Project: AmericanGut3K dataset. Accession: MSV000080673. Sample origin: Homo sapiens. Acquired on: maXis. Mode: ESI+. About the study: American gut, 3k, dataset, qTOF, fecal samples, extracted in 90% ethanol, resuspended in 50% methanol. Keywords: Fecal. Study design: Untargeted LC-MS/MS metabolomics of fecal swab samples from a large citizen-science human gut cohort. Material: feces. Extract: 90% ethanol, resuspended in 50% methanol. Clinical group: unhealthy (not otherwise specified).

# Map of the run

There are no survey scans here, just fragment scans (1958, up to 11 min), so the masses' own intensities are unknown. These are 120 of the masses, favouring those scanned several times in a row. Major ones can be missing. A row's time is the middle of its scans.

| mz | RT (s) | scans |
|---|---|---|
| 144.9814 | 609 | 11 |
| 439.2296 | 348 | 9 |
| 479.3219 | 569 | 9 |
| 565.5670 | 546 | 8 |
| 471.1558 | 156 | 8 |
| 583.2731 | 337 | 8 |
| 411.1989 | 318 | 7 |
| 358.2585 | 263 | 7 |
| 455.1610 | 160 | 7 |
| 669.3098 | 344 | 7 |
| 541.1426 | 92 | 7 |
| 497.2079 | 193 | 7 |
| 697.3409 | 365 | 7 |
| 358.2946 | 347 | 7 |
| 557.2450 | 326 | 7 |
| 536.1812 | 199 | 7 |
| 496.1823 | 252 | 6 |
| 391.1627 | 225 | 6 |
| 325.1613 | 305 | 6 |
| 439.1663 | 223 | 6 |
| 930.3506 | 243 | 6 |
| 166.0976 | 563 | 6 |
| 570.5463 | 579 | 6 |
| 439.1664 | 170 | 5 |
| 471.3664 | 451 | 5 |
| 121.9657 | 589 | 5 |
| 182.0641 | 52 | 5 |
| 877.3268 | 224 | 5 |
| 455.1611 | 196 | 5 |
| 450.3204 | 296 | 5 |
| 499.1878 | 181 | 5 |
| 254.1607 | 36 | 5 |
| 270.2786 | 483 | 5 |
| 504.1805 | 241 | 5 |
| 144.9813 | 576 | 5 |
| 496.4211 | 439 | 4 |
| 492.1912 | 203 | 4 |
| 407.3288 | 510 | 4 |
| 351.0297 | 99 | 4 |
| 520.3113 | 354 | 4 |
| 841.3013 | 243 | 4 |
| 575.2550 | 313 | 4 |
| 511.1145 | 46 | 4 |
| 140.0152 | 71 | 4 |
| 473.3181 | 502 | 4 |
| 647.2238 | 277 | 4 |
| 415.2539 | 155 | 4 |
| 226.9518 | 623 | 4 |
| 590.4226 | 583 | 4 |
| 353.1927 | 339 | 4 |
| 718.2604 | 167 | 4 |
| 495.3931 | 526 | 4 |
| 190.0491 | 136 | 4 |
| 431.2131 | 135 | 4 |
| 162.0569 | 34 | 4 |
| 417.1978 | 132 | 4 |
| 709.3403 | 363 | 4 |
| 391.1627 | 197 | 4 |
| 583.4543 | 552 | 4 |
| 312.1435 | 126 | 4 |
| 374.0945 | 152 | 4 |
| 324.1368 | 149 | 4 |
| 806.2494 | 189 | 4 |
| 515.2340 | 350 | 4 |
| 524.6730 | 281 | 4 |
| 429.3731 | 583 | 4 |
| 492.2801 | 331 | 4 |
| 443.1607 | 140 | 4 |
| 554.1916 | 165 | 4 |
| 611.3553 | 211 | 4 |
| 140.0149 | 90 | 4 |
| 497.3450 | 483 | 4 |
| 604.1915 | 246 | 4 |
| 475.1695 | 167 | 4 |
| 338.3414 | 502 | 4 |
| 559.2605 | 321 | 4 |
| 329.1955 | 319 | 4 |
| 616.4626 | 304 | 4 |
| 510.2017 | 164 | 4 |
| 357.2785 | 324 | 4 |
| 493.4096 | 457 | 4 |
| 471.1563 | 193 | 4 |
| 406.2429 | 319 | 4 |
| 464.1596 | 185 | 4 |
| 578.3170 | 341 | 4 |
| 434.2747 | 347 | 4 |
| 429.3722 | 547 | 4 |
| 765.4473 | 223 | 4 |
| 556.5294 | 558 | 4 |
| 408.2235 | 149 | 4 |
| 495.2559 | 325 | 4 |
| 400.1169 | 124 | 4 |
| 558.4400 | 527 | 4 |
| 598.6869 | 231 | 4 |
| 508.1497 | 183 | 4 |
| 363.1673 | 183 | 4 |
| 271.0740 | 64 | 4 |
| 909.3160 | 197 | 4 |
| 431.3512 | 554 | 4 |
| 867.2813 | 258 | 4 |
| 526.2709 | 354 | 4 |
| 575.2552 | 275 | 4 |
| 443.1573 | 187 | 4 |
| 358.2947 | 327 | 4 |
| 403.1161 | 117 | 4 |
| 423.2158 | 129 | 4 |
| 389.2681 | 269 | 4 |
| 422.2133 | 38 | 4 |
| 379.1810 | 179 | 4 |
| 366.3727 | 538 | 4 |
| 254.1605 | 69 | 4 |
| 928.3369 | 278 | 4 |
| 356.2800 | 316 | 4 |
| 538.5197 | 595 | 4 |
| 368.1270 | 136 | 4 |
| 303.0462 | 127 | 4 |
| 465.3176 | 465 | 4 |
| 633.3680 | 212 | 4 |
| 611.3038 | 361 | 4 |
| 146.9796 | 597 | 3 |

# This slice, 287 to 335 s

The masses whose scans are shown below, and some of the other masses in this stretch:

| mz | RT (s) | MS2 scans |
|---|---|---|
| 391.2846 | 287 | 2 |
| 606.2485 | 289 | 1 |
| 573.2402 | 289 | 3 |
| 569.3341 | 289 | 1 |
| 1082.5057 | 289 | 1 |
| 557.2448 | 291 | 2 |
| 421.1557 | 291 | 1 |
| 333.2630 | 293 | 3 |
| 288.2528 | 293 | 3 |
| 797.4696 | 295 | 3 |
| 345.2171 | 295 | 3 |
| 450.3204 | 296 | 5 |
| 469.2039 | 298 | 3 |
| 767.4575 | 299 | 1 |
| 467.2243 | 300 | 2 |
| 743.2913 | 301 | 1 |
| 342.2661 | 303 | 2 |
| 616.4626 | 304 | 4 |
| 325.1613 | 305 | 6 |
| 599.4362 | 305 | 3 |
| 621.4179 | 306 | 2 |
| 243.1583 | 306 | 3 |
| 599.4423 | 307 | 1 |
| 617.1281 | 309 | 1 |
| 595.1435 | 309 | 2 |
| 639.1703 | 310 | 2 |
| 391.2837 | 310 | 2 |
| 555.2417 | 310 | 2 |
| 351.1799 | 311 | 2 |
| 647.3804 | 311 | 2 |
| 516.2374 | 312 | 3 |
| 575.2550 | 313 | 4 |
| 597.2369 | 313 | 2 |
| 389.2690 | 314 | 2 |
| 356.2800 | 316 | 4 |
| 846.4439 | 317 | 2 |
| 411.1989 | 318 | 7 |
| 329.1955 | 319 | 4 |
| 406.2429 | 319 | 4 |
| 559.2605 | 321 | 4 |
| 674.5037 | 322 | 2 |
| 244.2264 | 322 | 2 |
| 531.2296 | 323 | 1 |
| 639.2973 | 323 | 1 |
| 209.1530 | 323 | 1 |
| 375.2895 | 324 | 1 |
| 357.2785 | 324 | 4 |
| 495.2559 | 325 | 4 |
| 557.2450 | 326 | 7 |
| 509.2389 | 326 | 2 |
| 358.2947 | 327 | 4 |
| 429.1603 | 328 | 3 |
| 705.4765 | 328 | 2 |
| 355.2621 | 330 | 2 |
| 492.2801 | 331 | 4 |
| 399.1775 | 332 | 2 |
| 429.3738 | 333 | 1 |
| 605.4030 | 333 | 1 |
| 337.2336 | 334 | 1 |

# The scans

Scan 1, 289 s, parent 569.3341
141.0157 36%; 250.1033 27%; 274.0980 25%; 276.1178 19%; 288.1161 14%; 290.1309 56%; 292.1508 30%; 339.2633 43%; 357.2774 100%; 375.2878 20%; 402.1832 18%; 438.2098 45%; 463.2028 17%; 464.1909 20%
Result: Unassigned.

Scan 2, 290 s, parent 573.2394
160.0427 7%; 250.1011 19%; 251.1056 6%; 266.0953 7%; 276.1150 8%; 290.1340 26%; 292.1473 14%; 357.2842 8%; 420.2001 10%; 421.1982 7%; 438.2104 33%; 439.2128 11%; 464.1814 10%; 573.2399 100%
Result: Tentative composition C33H34FN2O6+. A better scan would help confirm this. (p = 0.77).
Peaks:
- 160.0427 C9H5FN2+•
- 250.1011 C17H13FN+
- 290.1340 C20H17FN+
- 292.1473 C20H19FN+
- 420.2001 C29H25FN2+•
- 421.1982 C26H29O5+
- 573.2399 C33H34FN2O6+ precursor

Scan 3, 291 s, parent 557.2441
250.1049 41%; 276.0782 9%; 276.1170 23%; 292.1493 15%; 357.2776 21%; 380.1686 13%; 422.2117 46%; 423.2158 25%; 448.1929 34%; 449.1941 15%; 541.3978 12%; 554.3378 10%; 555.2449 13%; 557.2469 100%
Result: C33H34FN2O5+; most likely C33H33FN2O5 as [M+H]+. No structure assigned. (p = 0.85). Likely class: Pyrroles.
Candidates for C33H33FN2O5 [M+H]+, with the chance of each:
- O-Hydroxyatorvastatin lactone, CC(C)c1c(C(=O)Nc2ccccc2O)c(-c2ccccc2)c(-c2ccc(F)cc2)n1CCC1CC(O)CC(=O)O1 19%
- P-Hydroxyatorvastatin lactone, CC(C)c1c(C(=O)Nc2ccc(O)cc2)c(-c2ccccc2)c(-c2ccc(F)cc2)n1CCC1CC(O)CC(=O)O1 7%
- other 74%
Peaks:
- 276.1170 C19H15FN+
- 292.1493 C20H19FN+
- 380.1686 C26H21FN2+•
- 423.2158 C26H31O5+
- 448.1929 C27H27FNO4+
- 557.2469 C33H34FN2O5+ precursor

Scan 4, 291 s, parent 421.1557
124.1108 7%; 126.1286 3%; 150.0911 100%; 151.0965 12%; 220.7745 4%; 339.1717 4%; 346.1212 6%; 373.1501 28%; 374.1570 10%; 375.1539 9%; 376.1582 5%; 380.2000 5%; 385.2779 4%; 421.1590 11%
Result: Losses from the precursor: CH4S to 373.1501. Tentative formulas, best first: C21H23F2N2O5+, score 0.08.

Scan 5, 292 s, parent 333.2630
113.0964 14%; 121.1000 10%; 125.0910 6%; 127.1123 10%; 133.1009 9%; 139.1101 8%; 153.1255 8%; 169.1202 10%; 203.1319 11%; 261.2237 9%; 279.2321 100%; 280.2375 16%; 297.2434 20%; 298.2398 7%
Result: C18H37O5+; most likely C18H36O5 as [M+H]+. No structure assigned. (p = 0.96). Likely class: Fatty Acyls.
Candidates for C18H36O5 [M+H]+, with the chance of each:
- 10,11,12-trihydroxyoctadecanoic acid, CCCCCCC(O)C(O)C(O)CCCCCCCCC(=O)O 9%
- 9,11,12-trihydroxyoctadecanoic acid, CCCCCCC(O)C(O)CC(O)CCCCCCCC(=O)O 4%
- 9,10,12-trihydroxyoctadecanoic acid, CCCCCCC(O)CC(O)C(O)CCCCCCCC(=O)O 4%
- Isophloionolic acid, O=C(O)CCCCCCCC(O)C(O)CCCCCCCCO 3%
- other 80%
Peaks:
- 113.0964 C7H13O+
- 121.1000 C9H13+
- 127.1123 C8H15O+
- 133.1009 C10H13+
- 279.2321 C18H31O2+ loss of 3 H2O
- 297.2434 C18H33O3+ loss of 2 H2O

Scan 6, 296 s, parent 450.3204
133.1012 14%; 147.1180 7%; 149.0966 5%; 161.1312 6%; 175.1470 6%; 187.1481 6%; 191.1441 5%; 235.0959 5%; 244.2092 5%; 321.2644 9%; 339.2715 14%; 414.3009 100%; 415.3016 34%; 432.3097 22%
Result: Glycoursodeoxycholic acid, CC(CCC(=O)NCC(=O)O)C1CCC2C3C(O)CC4CC(O)CCC4(C)C3CCC12C or a close isomer (C26H43NO5, [M+H]+). (p = 0.92). Likely class: Steroids and steroid derivatives.
Peaks:
- 133.1012 C10H13+
- 149.0966 C10H13O+
- 161.1312 C12H17+
- 175.1470 C13H19+
- 187.1481 C14H19+
- 235.0959 C13H15O4+
- 321.2644 C17H37O5+
- 414.3009 C26H40NO3+ loss of 2 H2O
- 432.3097 C26H42NO4+ loss of H2O

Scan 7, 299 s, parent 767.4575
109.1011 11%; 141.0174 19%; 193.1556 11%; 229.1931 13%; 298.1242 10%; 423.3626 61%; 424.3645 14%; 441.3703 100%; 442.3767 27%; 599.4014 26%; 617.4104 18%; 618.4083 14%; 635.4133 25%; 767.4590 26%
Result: [M+H]+ of C41H66O13; a weak lead is Soyasaponin IV, CC1(C)CC(O)C2(C)CCC3(C)C(=CCC4C5(C)CCC(OC6OC(C(=O)O)C(O)C(O)C6OC6OCC(O)C(O)C6O)C(C)(CO)C5CCC43C)C2C1 or something close to it. (p = 0.54).
Candidates for C41H66O13 [M+H]+, with the chance of each:
- Soyasaponin IV, CC1(C)CC(O)C2(C)CCC3(C)C(=CCC4C5(C)CCC(OC6OC(C(=O)O)C(O)C(O)C6OC6OCC(O)C(O)C6O)C(C)(CO)C5CCC43C)C2C1 15%
- other 85%
Peaks:
- 109.1011 C8H13+
- 141.0174 C6H5O4+
- 229.1931 C17H25+
- 423.3626 C30H47O+
- 441.3703 C30H49O2+
- 442.3767 C30H50O2+•
- 599.4014 C29H59O12+
- 617.4104 C29H61O13+
- 618.4083 C36H58O8+•
- 635.4133 C36H59O9+
- 767.4590 C41H67O13+ precursor

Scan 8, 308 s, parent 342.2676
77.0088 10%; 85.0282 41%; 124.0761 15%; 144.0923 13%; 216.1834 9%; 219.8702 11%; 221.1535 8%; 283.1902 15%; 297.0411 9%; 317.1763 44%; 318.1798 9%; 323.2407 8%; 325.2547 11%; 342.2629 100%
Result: Fragments with one fitting formula: 124.0761 C7H10NO+, 85.0282 C4H5O2+.

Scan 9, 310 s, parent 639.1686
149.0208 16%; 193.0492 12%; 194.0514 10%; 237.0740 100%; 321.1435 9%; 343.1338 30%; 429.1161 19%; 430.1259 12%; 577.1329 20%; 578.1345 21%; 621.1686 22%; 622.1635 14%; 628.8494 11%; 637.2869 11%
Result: Tentative composition C32H31O14+. (p = 0.65).
Candidates for C32H30O14 [M+H]+, with the chance of each:
- O=C(OCCO)c1ccc(C(=O)OCCOC(=O)c2ccc(C(=O)OCCOC(=O)c3ccc(C(=O)OCCO)cc3)cc2)cc1 48%
- O=C(OCCO)c1cccc(C(=O)OCCOC(=O)c2ccc(C(=O)OCCOC(=O)c3cccc(C(=O)OCCO)c3)cc2)c1 5%
- other 47%
Peaks:
- 193.0492 C10H9O4+
- 237.0740 C12H13O5+
- 343.1338 C23H19O3+
- 429.1161 C22H21O9+
- 430.1259 C22H22O9+•
- 577.1329 C30H25O12+ loss of C2H6O2
- 622.1635 C32H30O13+•

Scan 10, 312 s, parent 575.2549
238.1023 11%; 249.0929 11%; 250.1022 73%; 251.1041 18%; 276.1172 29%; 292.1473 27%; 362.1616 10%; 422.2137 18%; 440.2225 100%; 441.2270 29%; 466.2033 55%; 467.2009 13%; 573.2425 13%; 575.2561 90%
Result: para-Hydroxyatorvastatin, CC(C)c1c(C(=O)Nc2ccc(O)cc2)c(-c2ccccc2)c(-c2ccc(F)cc2)n1CCC(O)CC(O)CC(=O)O or a close isomer (C33H35FN2O6, [M+H]+). (p = 0.94). Likely class: Pyrroles.
Candidates for C33H35FN2O6 [M+H]+, with the chance of each:
- para-Hydroxyatorvastatin, CC(C)c1c(C(=O)Nc2ccc(O)cc2)c(-c2ccccc2)c(-c2ccc(F)cc2)n1CCC(O)CC(O)CC(=O)O 40%
- ortho-Hydroxyatorvastatin, CC(C)c1c(C(=O)Nc2ccccc2O)c(-c2ccccc2)c(-c2ccc(F)cc2)n1CCC(O)CC(O)CC(=O)O 12%
- other 48%
Peaks:
- 238.1023 C16H13FN+
- 249.0929 C14H14FO3+
- 250.1022 C17H13FN+
- 276.1172 C19H15FN+
- 292.1473 C20H19FN+
- 467.2009 C31H28FO3+
- 575.2561 C33H36FN2O6+ precursor

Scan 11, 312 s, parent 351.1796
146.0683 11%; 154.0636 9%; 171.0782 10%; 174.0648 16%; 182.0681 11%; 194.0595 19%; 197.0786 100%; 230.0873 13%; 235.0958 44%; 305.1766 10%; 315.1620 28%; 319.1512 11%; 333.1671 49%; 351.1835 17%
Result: Tentative composition C19H27O6+. Much of the strong signal is not assigned to this ion.

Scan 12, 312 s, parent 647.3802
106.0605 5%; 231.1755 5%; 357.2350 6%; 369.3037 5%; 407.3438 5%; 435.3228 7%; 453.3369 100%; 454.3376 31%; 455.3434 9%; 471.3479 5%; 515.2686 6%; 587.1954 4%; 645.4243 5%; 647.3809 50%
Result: C36H55O10+; most likely C36H54O10 as [M+H]+. No structure assigned. (p = 0.82).
Candidates for C36H54O10 [M+H]+, with the chance of each:
- CC1(C(=O)O)CCC2(C)CCC3(C)C(=CC(=O)C4C5(C)CCC(OC6OC(C(=O)O)C(O)C(O)C6O)C(C)(C)C5CCC43C)C2C1 15%
- other 85%
Peaks:
- 435.3228 C30H43O2+
- 453.3369 C30H45O3+
- 471.3479 C30H47O4+
- 647.3809 C36H55O10+ precursor

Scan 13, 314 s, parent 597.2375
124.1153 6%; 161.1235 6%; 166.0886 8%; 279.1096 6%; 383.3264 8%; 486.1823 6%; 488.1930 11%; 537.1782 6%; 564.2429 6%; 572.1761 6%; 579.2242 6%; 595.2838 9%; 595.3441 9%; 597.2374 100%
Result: Comes out with scan 10, and the two masses fit one molecule, C33H35FN2O6, as [M+H]+ there and [M+Na]+ here. [M+Na]+ of C33H35FN2O6, probably para-Hydroxyatorvastatin, CC(C)c1c(C(=O)Nc2ccc(O)cc2)c(-c2ccccc2)c(-c2ccc(F)cc2)n1CCC(O)CC(O)CC(=O)O. (p = 0.78). Likely class: Pyrroles. This ion alone may not settle the call.
Peaks:
- 166.0886 C9H11FN2+•
- 537.1782 C30H27FN2NaO5+ loss of C3H8O
- 579.2242 C33H33FN2NaO5+ loss of H2O
- 597.2374 C33H35FN2NaO6+ precursor

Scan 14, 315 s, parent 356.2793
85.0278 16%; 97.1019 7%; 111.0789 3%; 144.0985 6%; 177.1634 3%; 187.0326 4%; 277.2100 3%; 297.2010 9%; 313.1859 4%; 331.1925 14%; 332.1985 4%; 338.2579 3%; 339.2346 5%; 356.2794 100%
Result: C20H38NO4+; most likely C20H37NO4 as [M+H]+. No structure assigned.

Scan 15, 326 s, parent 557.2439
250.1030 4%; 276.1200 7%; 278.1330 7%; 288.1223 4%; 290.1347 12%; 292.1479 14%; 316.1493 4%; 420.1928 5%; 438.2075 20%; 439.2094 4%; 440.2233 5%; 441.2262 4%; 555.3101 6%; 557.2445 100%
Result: C33H34FN2O5+; most likely C33H33FN2O5 as [M+H]+. No structure assigned. (p = 0.91).
Peaks:
- 250.1030 C17H13FN+
- 278.1330 C19H17FN+
- 290.1347 C20H17FN+
- 292.1479 C20H19FN+
- 316.1493 C22H19FN+
- 441.2262 C29H31NO3+•
- 557.2445 C33H34FN2O5+ precursor

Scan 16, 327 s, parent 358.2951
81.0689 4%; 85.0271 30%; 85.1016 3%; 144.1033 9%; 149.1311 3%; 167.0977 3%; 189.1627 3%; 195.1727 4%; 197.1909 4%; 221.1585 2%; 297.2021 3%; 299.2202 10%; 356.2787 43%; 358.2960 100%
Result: Tentative composition C20H40NO4+. A better scan would help confirm this.

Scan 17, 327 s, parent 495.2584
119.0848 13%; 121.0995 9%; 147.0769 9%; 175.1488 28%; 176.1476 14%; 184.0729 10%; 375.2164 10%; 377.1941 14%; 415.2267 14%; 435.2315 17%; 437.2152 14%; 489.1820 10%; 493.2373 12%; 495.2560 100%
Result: Fragments with one fitting formula: 119.0848 C9H11+.

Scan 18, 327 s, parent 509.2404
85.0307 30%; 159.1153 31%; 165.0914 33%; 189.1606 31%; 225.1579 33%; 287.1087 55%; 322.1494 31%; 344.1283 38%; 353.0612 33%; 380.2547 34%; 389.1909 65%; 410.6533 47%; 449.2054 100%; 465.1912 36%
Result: Unknown.

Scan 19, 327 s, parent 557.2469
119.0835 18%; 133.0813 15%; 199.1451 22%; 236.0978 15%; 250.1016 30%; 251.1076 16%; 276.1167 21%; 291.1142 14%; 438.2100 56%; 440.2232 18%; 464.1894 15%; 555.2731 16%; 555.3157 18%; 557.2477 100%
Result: Unknown.

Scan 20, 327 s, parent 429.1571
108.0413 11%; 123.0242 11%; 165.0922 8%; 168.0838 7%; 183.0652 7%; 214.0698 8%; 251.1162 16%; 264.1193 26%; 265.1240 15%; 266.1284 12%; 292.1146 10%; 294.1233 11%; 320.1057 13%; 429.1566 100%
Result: No annotation.

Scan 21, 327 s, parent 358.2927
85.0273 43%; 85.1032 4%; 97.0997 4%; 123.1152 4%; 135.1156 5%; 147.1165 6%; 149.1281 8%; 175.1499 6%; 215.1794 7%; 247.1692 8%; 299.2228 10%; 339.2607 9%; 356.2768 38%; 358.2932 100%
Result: Tentative composition C20H40NO4+. A better scan would help confirm this.

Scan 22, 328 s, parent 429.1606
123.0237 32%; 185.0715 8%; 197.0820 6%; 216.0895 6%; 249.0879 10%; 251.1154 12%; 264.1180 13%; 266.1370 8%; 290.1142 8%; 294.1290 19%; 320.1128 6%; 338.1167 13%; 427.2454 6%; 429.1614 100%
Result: Unassigned.

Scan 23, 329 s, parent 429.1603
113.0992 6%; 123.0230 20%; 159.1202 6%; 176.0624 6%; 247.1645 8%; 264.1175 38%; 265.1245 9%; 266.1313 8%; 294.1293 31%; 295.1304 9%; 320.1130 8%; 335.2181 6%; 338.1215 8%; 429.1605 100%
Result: No confident match or formula.

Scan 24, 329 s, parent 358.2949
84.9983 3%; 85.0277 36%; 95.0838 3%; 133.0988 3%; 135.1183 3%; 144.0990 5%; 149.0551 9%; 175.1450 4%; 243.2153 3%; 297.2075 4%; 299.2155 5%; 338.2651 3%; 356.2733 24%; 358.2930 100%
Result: Tentative composition C20H40NO4+.

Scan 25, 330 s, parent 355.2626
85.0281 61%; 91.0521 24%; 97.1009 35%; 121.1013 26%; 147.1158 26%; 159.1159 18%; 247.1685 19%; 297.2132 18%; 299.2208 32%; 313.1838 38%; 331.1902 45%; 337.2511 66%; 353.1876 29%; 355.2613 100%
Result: Ion formula C24H35O2+; adduct and structure open.

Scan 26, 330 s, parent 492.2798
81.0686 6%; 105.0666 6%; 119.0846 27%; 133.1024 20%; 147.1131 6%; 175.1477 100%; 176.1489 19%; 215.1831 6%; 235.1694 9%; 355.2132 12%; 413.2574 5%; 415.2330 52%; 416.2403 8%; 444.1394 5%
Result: C23H42NO10+; most likely C23H38O10 as [M+NH4]+. No structure assigned. A better scan would help confirm this. (p = 0.87).
Peaks:
- 119.0846 C9H11+
- 175.1477 C13H19+
- 235.1694 C15H23O2+
- 355.2132 C22H29NO3+•
- 415.2330 C21H35O8+ loss of C2H7NO2

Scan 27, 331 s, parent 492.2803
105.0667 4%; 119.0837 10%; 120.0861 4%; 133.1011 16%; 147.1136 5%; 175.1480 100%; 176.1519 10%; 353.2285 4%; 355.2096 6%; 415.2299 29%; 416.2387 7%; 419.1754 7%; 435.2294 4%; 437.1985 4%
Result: C23H42NO10+; most likely C23H38O10 as [M+NH4]+. No structure assigned. (p = 0.84).
Candidates for C23H38O10 [M+NH4]+, with the chance of each:
- (4,6,7,9-tetraacetyloxy-5-propyldecan-2-yl) acetate, CCCC(C(CC(C)OC(C)=O)OC(C)=O)C(OC(C)=O)C(CC(C)OC(C)=O)OC(C)=O 9%
- CCCC(CC(CC(CC(CC(C)OC(C)=O)OC(C)=O)OC(C)=O)OC(C)=O)OC(C)=O (in silico) 5%
- other 86%
Peaks:
- 133.1011 C10H13+
- 175.1480 C13H19+
- 355.2096 C19H31O6+
- 415.2299 C21H35O8+ loss of C2H7NO2

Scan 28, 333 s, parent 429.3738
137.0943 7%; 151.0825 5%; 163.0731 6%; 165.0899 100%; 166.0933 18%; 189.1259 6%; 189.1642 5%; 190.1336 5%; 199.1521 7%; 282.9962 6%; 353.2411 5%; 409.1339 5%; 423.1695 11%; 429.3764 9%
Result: Tentative composition C29H49O2+. (p = 0.60).
Peaks:
- 165.0899 C10H13O2+
- 189.1259 C13H17O+
- 189.1642 C14H21+
- 429.3764 C29H49O2+ precursor

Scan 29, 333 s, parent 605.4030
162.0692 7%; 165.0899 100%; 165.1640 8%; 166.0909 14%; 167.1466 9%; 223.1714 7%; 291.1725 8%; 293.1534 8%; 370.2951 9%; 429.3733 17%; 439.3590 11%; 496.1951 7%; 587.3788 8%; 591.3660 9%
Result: Tentative composition C35H57O8+. (p = 0.85).
Peaks:
- 165.0899 C10H13O2+
- 165.1640 C12H21+
- 291.1725 C21H23O+
- 293.1534 C20H21O2+
- 429.3733 C29H49O2+
- 439.3590 C30H47O2+

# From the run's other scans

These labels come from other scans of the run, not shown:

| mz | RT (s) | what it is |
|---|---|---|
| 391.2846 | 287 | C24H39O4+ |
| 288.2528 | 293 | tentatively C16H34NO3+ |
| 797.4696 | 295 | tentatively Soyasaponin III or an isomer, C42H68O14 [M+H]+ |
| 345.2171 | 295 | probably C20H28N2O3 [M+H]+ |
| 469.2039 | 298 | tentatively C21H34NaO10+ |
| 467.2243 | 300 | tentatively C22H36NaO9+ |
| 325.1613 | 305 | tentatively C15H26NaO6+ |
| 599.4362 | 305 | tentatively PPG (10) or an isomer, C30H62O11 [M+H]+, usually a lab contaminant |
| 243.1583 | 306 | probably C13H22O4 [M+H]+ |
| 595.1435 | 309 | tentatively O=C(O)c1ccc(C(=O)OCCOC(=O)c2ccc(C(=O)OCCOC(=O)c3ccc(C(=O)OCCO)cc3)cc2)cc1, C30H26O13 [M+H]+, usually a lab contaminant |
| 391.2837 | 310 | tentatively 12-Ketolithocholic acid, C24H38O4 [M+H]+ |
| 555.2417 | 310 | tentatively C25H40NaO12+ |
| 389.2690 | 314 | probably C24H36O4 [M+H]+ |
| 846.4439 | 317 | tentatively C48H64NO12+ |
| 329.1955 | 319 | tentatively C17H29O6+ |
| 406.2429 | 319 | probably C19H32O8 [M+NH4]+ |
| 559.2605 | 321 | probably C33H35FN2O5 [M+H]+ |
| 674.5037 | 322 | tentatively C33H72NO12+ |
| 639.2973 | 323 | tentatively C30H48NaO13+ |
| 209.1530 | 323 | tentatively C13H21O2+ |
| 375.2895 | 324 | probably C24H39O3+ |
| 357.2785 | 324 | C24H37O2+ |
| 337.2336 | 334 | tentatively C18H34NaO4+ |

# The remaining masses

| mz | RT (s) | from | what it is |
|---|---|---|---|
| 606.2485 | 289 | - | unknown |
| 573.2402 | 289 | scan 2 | tentatively C33H34FN2O6+ |
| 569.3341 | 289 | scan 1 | unknown |
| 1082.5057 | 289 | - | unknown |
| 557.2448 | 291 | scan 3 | probably C33H33FN2O5 [M+H]+ |
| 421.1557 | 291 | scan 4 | unknown |
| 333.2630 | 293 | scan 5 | probably C18H36O5 [M+H]+ |
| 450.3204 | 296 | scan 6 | Glycoursodeoxycholic acid or an isomer, C26H43NO5 [M+H]+ |
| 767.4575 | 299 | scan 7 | tentatively Soyasaponin IV or an isomer, C41H66O13 [M+H]+ |
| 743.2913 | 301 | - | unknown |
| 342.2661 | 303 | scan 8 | unknown |
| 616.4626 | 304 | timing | probably [M+NH4]+ of the molecule that gives 599.4362 (tentatively PPG (10) or an isomer), usually a lab contaminant |
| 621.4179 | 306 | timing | probably [M+Na]+ of the molecule that gives 599.4362 (tentatively PPG (10) or an isomer), usually a lab contaminant |
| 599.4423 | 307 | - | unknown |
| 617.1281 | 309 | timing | probably [M+Na]+ of the molecule that gives 595.1435 (C30H26O13), usually a lab contaminant |
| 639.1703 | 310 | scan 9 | tentatively C32H31O14+ |
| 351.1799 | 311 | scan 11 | tentatively C19H27O6+ (the spectrum may be mixed) |
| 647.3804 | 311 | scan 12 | probably C36H54O10 [M+H]+ |
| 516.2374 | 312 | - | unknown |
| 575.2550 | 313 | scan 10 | para-Hydroxyatorvastatin or an isomer, C33H35FN2O6 [M+H]+ |
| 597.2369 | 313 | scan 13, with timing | probably [M+Na]+ of the molecule that gives 575.2550 (para-Hydroxyatorvastatin or an isomer) |
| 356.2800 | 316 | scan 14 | probably C20H37NO4 [M+H]+ |
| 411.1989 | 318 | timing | probably [M+Na]+ of the molecule that gives 406.2429 (C19H32O8) |
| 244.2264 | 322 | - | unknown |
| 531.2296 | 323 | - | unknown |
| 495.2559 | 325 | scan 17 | unknown |
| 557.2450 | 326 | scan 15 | probably C33H33FN2O5 [M+H]+ |
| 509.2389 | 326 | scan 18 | unknown |
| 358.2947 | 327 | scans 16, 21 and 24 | tentatively C20H40NO4+ |
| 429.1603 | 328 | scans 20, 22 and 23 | unknown |
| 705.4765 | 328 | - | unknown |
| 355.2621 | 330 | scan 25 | probably C24H35O2+ |
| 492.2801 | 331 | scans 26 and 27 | probably C23H38O10 [M+NH4]+ |
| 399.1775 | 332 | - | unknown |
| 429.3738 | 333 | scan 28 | tentatively C29H49O2+ |
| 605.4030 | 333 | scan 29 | tentatively C35H57O8+ |

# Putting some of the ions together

- At 305 s, 3 masses probably come from one molecule, tentatively PPG (10) or an isomer (C30H62O11), usually a lab contaminant: 599.4362 [M+H]+, 621.4179 [M+Na]+ and 616.4626 [M+NH4]+.
- At 309 s, 2 masses probably come from one molecule, tentatively O=C(O)c1ccc(C(=O)OCCOC(=O)c2ccc(C(=O)OCCOC(=O)c3ccc(C(=O)OCCO)cc3)cc2)cc1 (C30H26O13), usually a lab contaminant: 595.1435 [M+H]+ and 617.1281 [M+Na]+.
- At 313 s, 2 masses probably come from one molecule, para-Hydroxyatorvastatin or an isomer (C33H35FN2O6): 575.2550 [M+H]+ and 597.2369 [M+Na]+.
- At 319 s, 2 masses probably come from one molecule, C19H32O8: 406.2429 [M+NH4]+ and 411.1989 [M+Na]+.